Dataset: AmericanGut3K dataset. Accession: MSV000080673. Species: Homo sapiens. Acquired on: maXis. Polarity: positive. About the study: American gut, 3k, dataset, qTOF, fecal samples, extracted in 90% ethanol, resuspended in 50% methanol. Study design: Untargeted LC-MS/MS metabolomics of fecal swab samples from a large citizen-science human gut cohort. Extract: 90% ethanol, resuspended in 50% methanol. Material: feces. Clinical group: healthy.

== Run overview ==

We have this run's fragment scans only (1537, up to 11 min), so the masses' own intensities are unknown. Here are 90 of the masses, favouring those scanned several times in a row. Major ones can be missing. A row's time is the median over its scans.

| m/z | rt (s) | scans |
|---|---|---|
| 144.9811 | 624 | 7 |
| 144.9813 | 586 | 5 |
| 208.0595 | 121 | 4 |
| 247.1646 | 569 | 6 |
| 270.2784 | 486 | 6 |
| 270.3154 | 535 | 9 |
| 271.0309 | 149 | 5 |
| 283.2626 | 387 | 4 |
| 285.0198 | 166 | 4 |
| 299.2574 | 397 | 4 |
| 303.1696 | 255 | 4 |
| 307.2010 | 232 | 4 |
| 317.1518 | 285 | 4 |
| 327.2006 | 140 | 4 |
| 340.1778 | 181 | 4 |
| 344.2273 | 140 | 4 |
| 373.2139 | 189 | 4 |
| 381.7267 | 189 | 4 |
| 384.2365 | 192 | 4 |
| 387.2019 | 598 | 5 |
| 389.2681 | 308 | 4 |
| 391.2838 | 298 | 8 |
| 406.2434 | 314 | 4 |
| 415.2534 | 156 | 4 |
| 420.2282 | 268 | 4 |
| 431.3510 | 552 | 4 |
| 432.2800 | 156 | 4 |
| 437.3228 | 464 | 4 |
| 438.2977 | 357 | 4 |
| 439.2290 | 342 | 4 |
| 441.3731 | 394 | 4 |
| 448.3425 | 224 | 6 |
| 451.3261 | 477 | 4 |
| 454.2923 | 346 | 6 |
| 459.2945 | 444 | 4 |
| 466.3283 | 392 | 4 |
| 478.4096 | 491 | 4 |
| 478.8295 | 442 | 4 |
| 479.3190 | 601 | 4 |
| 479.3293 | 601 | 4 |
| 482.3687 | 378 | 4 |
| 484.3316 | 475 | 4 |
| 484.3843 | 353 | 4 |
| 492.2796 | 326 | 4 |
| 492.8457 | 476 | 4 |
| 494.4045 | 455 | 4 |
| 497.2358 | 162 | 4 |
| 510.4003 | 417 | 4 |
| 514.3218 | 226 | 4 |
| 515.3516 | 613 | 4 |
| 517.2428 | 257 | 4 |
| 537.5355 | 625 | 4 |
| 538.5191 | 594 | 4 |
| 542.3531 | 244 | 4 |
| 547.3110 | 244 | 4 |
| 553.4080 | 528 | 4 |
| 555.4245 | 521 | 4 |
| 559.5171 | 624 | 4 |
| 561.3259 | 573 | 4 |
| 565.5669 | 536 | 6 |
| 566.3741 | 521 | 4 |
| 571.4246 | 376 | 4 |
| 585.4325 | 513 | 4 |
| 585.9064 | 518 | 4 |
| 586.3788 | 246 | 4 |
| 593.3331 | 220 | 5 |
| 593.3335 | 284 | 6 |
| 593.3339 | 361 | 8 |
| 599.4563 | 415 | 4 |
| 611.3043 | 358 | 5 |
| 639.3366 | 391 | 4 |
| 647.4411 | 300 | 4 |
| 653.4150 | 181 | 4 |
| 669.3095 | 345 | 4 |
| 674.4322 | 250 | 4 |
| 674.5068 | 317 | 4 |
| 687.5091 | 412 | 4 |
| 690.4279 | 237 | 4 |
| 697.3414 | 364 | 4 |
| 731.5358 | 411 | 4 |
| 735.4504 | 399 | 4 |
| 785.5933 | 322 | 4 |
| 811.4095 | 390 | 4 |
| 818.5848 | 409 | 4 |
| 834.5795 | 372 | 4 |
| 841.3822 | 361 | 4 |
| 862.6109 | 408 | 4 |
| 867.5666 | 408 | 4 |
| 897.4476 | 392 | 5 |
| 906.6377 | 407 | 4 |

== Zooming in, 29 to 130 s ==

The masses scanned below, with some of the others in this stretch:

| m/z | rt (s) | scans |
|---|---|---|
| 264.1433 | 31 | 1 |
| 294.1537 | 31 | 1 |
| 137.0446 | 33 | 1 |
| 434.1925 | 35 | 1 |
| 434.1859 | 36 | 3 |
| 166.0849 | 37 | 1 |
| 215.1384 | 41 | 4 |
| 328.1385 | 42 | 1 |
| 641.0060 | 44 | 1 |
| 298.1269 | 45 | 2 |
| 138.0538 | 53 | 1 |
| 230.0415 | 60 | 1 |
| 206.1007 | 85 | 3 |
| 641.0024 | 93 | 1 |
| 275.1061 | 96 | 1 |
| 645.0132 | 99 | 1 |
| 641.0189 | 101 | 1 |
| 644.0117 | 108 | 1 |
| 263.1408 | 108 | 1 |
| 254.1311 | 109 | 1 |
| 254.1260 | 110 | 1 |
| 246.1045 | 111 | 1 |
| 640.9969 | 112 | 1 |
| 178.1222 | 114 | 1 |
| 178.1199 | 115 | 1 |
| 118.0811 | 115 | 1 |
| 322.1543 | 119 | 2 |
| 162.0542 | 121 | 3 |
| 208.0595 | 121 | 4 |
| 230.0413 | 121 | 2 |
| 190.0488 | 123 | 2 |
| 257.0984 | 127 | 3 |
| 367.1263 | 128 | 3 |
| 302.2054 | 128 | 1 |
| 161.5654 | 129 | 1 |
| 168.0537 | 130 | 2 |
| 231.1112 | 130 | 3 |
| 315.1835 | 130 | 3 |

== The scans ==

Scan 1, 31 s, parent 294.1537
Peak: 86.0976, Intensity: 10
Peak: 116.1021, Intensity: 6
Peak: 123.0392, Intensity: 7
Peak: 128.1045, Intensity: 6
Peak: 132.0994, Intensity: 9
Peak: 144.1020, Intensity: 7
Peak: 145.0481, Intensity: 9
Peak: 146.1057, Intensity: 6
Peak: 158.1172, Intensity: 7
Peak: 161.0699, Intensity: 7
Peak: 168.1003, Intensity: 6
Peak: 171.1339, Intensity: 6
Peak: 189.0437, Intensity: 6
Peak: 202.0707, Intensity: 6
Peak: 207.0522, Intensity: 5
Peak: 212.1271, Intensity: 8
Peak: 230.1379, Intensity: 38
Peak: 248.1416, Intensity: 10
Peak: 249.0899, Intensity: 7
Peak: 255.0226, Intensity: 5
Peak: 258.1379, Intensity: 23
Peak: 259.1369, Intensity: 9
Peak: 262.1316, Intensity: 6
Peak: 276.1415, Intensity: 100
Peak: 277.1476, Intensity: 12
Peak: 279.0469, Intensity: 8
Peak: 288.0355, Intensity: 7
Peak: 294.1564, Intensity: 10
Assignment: Ion C12H24NO7+, likely [M+H]+ of C12H23NO7; structure open.

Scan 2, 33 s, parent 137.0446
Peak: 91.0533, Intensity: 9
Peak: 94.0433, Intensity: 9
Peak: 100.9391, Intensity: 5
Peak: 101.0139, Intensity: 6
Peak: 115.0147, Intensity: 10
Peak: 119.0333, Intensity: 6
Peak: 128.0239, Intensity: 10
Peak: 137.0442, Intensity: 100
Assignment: Ion C4H9O5+, likely [M+H]+ of C4H8O5; structure open.

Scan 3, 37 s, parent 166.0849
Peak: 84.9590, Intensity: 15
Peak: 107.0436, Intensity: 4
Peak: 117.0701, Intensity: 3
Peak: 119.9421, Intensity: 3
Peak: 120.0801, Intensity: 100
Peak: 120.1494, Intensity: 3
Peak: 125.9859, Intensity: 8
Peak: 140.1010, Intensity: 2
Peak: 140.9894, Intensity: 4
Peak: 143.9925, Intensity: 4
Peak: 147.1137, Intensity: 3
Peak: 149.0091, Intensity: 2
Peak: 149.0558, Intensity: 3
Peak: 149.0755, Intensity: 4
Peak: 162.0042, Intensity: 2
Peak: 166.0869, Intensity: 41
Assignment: Losses from the precursor: CH2O2 to 120.0801. Small ions: 120.0801 C8H10N+. Possible markers: 120.0801 (phenylalanine immonium).

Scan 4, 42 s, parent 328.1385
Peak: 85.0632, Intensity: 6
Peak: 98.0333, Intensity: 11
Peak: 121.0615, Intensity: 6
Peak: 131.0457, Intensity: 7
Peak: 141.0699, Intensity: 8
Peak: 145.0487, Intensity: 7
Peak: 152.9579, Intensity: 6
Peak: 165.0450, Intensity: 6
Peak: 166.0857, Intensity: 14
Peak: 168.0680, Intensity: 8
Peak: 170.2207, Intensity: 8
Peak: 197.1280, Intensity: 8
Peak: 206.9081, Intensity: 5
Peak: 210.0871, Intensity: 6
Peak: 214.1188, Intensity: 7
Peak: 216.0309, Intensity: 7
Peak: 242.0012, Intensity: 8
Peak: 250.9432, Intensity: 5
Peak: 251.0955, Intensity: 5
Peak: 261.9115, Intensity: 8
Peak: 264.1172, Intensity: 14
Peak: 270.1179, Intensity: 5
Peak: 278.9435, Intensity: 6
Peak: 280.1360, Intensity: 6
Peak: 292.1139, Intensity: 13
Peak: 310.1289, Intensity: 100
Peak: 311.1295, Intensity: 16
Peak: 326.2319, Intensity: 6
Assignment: Ion C15H22NO7+, likely [M+H]+ of C15H21NO7; structure open. A better scan would help confirm this. Confidence 0.74.
Fragment ions:
  310.1289 C15H20NO6+ (loss of H2O)
  166.0857 C9H12NO2+ (loss of C6H10O5)
  145.0487 C6H9O4+ (loss of C9H13NO3)
  141.0699 C11H9+

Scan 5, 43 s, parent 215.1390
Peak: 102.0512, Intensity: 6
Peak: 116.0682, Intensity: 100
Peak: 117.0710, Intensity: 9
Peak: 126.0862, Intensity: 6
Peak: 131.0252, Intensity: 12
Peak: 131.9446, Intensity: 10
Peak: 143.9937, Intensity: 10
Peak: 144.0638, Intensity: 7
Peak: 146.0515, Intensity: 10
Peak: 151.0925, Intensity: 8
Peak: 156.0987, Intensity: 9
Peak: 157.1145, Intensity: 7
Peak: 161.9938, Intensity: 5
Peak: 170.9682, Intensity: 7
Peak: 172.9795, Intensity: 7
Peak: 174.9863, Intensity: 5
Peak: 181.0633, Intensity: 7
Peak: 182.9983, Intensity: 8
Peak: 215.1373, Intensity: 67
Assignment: Composition C10H19N2O3+; not identified further. A better scan would help confirm this. Some main peaks are unassigned, so the spectrum may be mixed.

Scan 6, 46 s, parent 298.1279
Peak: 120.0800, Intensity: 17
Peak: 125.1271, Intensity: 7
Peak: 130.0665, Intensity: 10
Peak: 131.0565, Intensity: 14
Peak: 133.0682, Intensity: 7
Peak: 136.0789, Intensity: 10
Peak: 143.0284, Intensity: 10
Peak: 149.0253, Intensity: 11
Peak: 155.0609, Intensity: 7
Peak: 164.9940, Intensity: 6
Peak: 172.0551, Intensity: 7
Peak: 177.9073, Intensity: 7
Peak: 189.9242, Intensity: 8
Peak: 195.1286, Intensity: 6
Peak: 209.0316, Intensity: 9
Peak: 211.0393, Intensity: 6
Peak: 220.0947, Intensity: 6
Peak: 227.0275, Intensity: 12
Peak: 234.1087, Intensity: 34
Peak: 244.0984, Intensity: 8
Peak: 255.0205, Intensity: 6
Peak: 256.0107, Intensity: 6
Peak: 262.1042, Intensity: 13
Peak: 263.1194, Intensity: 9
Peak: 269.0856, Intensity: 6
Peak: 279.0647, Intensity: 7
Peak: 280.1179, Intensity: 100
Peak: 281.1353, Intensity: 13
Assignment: Ion C14H20NO6+, likely [M+H]+ of C14H19NO6; structure open. Confidence 0.71.
Fragment ions:
  280.1179 C14H18NO5+ (loss of H2O)
  120.0800 C8H10N+ (loss of C6H10O6)
Possible structures for C14H19NO6 [M+H]+ (probability):
  COc1ccc(C=NC2C(O)OC(CO)C(O)C2O)cc1 (31%)
  not listed (69%)

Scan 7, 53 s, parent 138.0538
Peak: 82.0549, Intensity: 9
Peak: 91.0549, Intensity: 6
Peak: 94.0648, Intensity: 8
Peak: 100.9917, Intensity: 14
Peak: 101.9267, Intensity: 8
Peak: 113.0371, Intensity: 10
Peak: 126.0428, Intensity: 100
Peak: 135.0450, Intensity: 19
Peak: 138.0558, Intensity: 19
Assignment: Small ions: 94.0648 C6H8N+, 91.0549 C7H7+.

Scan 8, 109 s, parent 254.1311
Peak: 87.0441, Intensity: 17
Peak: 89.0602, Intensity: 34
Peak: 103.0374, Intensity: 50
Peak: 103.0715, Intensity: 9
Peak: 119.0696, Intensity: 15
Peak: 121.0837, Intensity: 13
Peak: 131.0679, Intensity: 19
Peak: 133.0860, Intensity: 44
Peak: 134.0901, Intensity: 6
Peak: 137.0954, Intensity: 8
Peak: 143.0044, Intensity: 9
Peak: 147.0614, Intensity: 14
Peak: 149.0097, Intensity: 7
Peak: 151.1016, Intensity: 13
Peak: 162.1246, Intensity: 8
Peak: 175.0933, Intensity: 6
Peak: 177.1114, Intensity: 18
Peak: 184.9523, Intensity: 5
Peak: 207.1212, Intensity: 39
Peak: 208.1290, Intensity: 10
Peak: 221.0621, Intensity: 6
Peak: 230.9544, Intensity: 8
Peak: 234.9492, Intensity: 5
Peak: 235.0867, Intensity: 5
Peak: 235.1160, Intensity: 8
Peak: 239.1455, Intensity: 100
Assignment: Unknown.

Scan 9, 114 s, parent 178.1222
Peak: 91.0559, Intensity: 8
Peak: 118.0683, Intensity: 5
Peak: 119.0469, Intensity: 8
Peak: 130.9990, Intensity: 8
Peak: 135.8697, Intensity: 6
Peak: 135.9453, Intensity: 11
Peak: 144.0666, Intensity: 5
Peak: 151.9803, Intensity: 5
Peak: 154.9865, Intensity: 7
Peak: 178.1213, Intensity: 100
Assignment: Tentative composition C11H16NO+.

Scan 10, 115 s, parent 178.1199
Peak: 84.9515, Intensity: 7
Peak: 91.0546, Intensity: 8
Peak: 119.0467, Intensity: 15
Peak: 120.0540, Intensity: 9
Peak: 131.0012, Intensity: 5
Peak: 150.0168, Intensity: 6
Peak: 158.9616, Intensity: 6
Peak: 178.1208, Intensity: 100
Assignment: Ion C9H17NNaO+, likely [M+Na]+ of C9H17NO; structure open. A better scan would help confirm this. Confidence 0.72.
Fragment ions:
  178.1208 C9H17NNaO+ (precursor)
  119.0467 C6H8NaO+ (loss of C3H9N)
  91.0546 C7H7+

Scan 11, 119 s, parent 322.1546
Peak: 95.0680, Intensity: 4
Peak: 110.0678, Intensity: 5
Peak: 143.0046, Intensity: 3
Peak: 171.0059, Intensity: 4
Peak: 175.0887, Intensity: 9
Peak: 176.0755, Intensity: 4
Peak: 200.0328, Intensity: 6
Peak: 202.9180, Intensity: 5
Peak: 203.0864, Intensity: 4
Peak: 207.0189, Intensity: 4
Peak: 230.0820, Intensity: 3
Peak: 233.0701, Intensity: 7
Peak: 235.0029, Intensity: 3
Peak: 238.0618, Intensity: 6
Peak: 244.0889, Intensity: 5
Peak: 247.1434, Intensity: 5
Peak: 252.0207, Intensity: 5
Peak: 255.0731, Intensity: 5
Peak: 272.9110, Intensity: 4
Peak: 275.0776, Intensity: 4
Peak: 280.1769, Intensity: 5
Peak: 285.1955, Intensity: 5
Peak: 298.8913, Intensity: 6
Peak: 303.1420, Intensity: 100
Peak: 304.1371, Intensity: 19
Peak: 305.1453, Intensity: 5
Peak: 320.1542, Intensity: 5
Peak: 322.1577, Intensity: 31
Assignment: Tentative composition C19H20N3O2+.

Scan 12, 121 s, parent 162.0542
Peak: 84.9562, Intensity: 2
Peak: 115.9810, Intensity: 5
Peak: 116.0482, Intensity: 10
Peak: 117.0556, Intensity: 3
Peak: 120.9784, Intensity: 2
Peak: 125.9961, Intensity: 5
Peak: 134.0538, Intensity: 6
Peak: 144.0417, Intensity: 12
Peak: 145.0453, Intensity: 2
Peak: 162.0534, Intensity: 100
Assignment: Composition C9H8NO2+; not identified further. A better scan would help confirm this.

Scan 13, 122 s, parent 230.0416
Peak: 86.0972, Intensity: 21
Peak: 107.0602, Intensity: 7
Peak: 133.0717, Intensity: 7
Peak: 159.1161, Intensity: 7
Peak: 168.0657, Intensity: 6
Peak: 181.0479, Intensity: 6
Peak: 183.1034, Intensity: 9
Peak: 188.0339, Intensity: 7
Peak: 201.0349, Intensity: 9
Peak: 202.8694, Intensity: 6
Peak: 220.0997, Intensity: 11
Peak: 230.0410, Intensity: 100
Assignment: Tentative composition C10H9NNaO4+. This ion alone may not settle the call.

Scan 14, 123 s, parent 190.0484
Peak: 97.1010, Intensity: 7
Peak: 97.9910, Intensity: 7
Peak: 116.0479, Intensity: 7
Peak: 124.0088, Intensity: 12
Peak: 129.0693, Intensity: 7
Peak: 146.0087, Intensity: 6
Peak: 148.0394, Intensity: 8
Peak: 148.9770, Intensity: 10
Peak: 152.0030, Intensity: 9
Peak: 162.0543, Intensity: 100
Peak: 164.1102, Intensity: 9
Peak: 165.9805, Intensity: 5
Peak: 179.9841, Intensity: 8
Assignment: Ion C10H8NO3+, likely [M+H]+ of C10H7NO3; structure open. A better scan would help confirm this. Confidence 0.78.
Fragment ions:
  162.0543 C9H8NO2+ (loss of CO)
  148.0394 C8H6NO2+ (loss of C2H2O)
Possible structures for C10H7NO3 [M+H]+ (probability):
  Kynurenic acid, O=C(O)c1cc(=O)c2ccccc2[nH]1 (12%)
  not listed (88%)

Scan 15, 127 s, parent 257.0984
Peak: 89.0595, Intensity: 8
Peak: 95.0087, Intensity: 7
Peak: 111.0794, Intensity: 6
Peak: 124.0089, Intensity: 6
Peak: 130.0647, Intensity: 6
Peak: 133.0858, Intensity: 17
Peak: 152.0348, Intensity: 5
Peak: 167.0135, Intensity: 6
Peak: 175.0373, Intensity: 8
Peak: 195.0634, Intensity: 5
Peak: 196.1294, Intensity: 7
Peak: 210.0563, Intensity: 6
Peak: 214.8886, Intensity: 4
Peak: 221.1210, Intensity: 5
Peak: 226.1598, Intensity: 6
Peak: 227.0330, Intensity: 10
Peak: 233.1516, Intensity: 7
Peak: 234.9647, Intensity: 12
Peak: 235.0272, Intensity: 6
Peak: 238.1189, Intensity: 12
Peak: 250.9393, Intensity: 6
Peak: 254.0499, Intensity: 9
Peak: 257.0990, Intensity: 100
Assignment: Losses from the precursor: HCl to 221.1210. Small ions: 89.0595 C4H9O2+. Possible markers: 89.0595 (polyethylene glycol unit).

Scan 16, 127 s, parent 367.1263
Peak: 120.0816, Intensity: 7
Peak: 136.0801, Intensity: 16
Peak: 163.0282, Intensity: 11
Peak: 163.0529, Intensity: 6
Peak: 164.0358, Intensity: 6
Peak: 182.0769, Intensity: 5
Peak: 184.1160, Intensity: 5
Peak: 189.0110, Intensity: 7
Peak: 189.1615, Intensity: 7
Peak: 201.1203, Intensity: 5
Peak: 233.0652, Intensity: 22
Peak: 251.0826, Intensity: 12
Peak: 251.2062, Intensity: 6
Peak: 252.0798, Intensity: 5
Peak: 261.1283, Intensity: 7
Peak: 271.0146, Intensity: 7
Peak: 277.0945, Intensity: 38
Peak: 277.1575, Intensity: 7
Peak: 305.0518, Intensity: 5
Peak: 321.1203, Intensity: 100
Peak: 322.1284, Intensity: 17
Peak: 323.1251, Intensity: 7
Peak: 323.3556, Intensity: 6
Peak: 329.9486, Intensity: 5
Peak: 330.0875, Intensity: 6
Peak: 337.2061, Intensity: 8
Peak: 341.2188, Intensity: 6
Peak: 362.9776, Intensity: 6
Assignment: Tentative composition C20H19N2O5+. A better scan would help confirm this.

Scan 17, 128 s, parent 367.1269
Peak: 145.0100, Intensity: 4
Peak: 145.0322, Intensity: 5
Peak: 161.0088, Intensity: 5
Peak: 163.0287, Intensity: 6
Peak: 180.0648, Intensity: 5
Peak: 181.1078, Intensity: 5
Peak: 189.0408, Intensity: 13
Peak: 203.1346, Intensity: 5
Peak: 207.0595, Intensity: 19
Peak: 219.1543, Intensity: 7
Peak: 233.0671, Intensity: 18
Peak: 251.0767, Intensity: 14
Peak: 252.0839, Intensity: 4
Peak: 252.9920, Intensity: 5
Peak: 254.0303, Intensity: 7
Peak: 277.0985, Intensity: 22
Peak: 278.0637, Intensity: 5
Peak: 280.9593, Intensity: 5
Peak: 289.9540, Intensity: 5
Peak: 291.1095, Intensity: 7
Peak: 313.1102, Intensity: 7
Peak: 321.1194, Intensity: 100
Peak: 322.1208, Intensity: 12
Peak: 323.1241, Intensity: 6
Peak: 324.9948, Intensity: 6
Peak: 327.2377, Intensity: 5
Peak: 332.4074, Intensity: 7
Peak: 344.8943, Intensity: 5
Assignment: Tentative composition C20H19N2O5+. A better scan would help confirm this.

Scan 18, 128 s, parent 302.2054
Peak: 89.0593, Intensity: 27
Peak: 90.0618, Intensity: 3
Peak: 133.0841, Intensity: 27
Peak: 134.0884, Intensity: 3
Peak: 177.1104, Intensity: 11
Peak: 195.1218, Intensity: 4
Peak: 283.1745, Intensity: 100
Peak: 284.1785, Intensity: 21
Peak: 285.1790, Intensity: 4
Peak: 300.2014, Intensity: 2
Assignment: Reads as magnesium adduct ion (MgC16H31O2Na+). Confidence 0.53.

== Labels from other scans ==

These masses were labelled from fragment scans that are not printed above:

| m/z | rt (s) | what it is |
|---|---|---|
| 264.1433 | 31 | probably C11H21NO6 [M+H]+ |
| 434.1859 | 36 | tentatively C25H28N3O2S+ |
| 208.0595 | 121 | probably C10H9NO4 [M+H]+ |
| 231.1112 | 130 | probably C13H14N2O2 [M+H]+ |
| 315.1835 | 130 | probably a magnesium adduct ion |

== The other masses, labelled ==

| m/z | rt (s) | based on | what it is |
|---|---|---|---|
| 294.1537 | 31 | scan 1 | probably C12H23NO7 [M+H]+ |
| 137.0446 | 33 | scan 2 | probably C4H8O5 [M+H]+ |
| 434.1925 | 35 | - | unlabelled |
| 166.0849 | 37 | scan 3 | unlabelled |
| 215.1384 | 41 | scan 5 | probably C10H19N2O3+ (the spectrum may be mixed) |
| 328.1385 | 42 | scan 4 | probably C15H21NO7 [M+H]+ |
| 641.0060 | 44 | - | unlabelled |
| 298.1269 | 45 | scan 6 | probably C14H19NO6 [M+H]+ |
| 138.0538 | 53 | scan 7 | unlabelled |
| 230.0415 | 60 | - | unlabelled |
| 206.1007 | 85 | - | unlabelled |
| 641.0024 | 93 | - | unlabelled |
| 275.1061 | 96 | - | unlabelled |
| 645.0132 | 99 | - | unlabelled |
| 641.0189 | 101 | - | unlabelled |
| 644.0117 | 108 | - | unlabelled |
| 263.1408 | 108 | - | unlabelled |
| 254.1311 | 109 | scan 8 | unlabelled |
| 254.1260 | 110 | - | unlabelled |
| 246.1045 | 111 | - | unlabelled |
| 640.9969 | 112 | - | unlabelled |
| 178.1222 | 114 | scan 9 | tentatively C11H16NO+ |
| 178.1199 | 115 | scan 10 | probably C9H17NO [M+Na]+ |
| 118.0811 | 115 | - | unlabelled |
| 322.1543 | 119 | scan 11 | tentatively C19H20N3O2+ |
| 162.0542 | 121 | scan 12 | probably C9H8NO2+ |
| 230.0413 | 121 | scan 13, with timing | probably [M+Na]+ of the molecule that gives 208.0595 (C10H9NO4) |
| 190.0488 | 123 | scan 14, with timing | probably [M+H-H2O]+ of the molecule that gives 208.0595 (C10H9NO4) |
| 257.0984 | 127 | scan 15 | unlabelled |
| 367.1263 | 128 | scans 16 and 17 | tentatively C20H19N2O5+ |
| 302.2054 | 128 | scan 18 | probably a magnesium adduct ion |
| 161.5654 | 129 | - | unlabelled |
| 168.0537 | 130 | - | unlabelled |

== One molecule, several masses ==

- At 121 s, 3 masses probably come from one molecule, C10H9NO4: 208.0595 [M+H]+, 230.0413 [M+Na]+ and 190.0488 [M+H-H2O]+.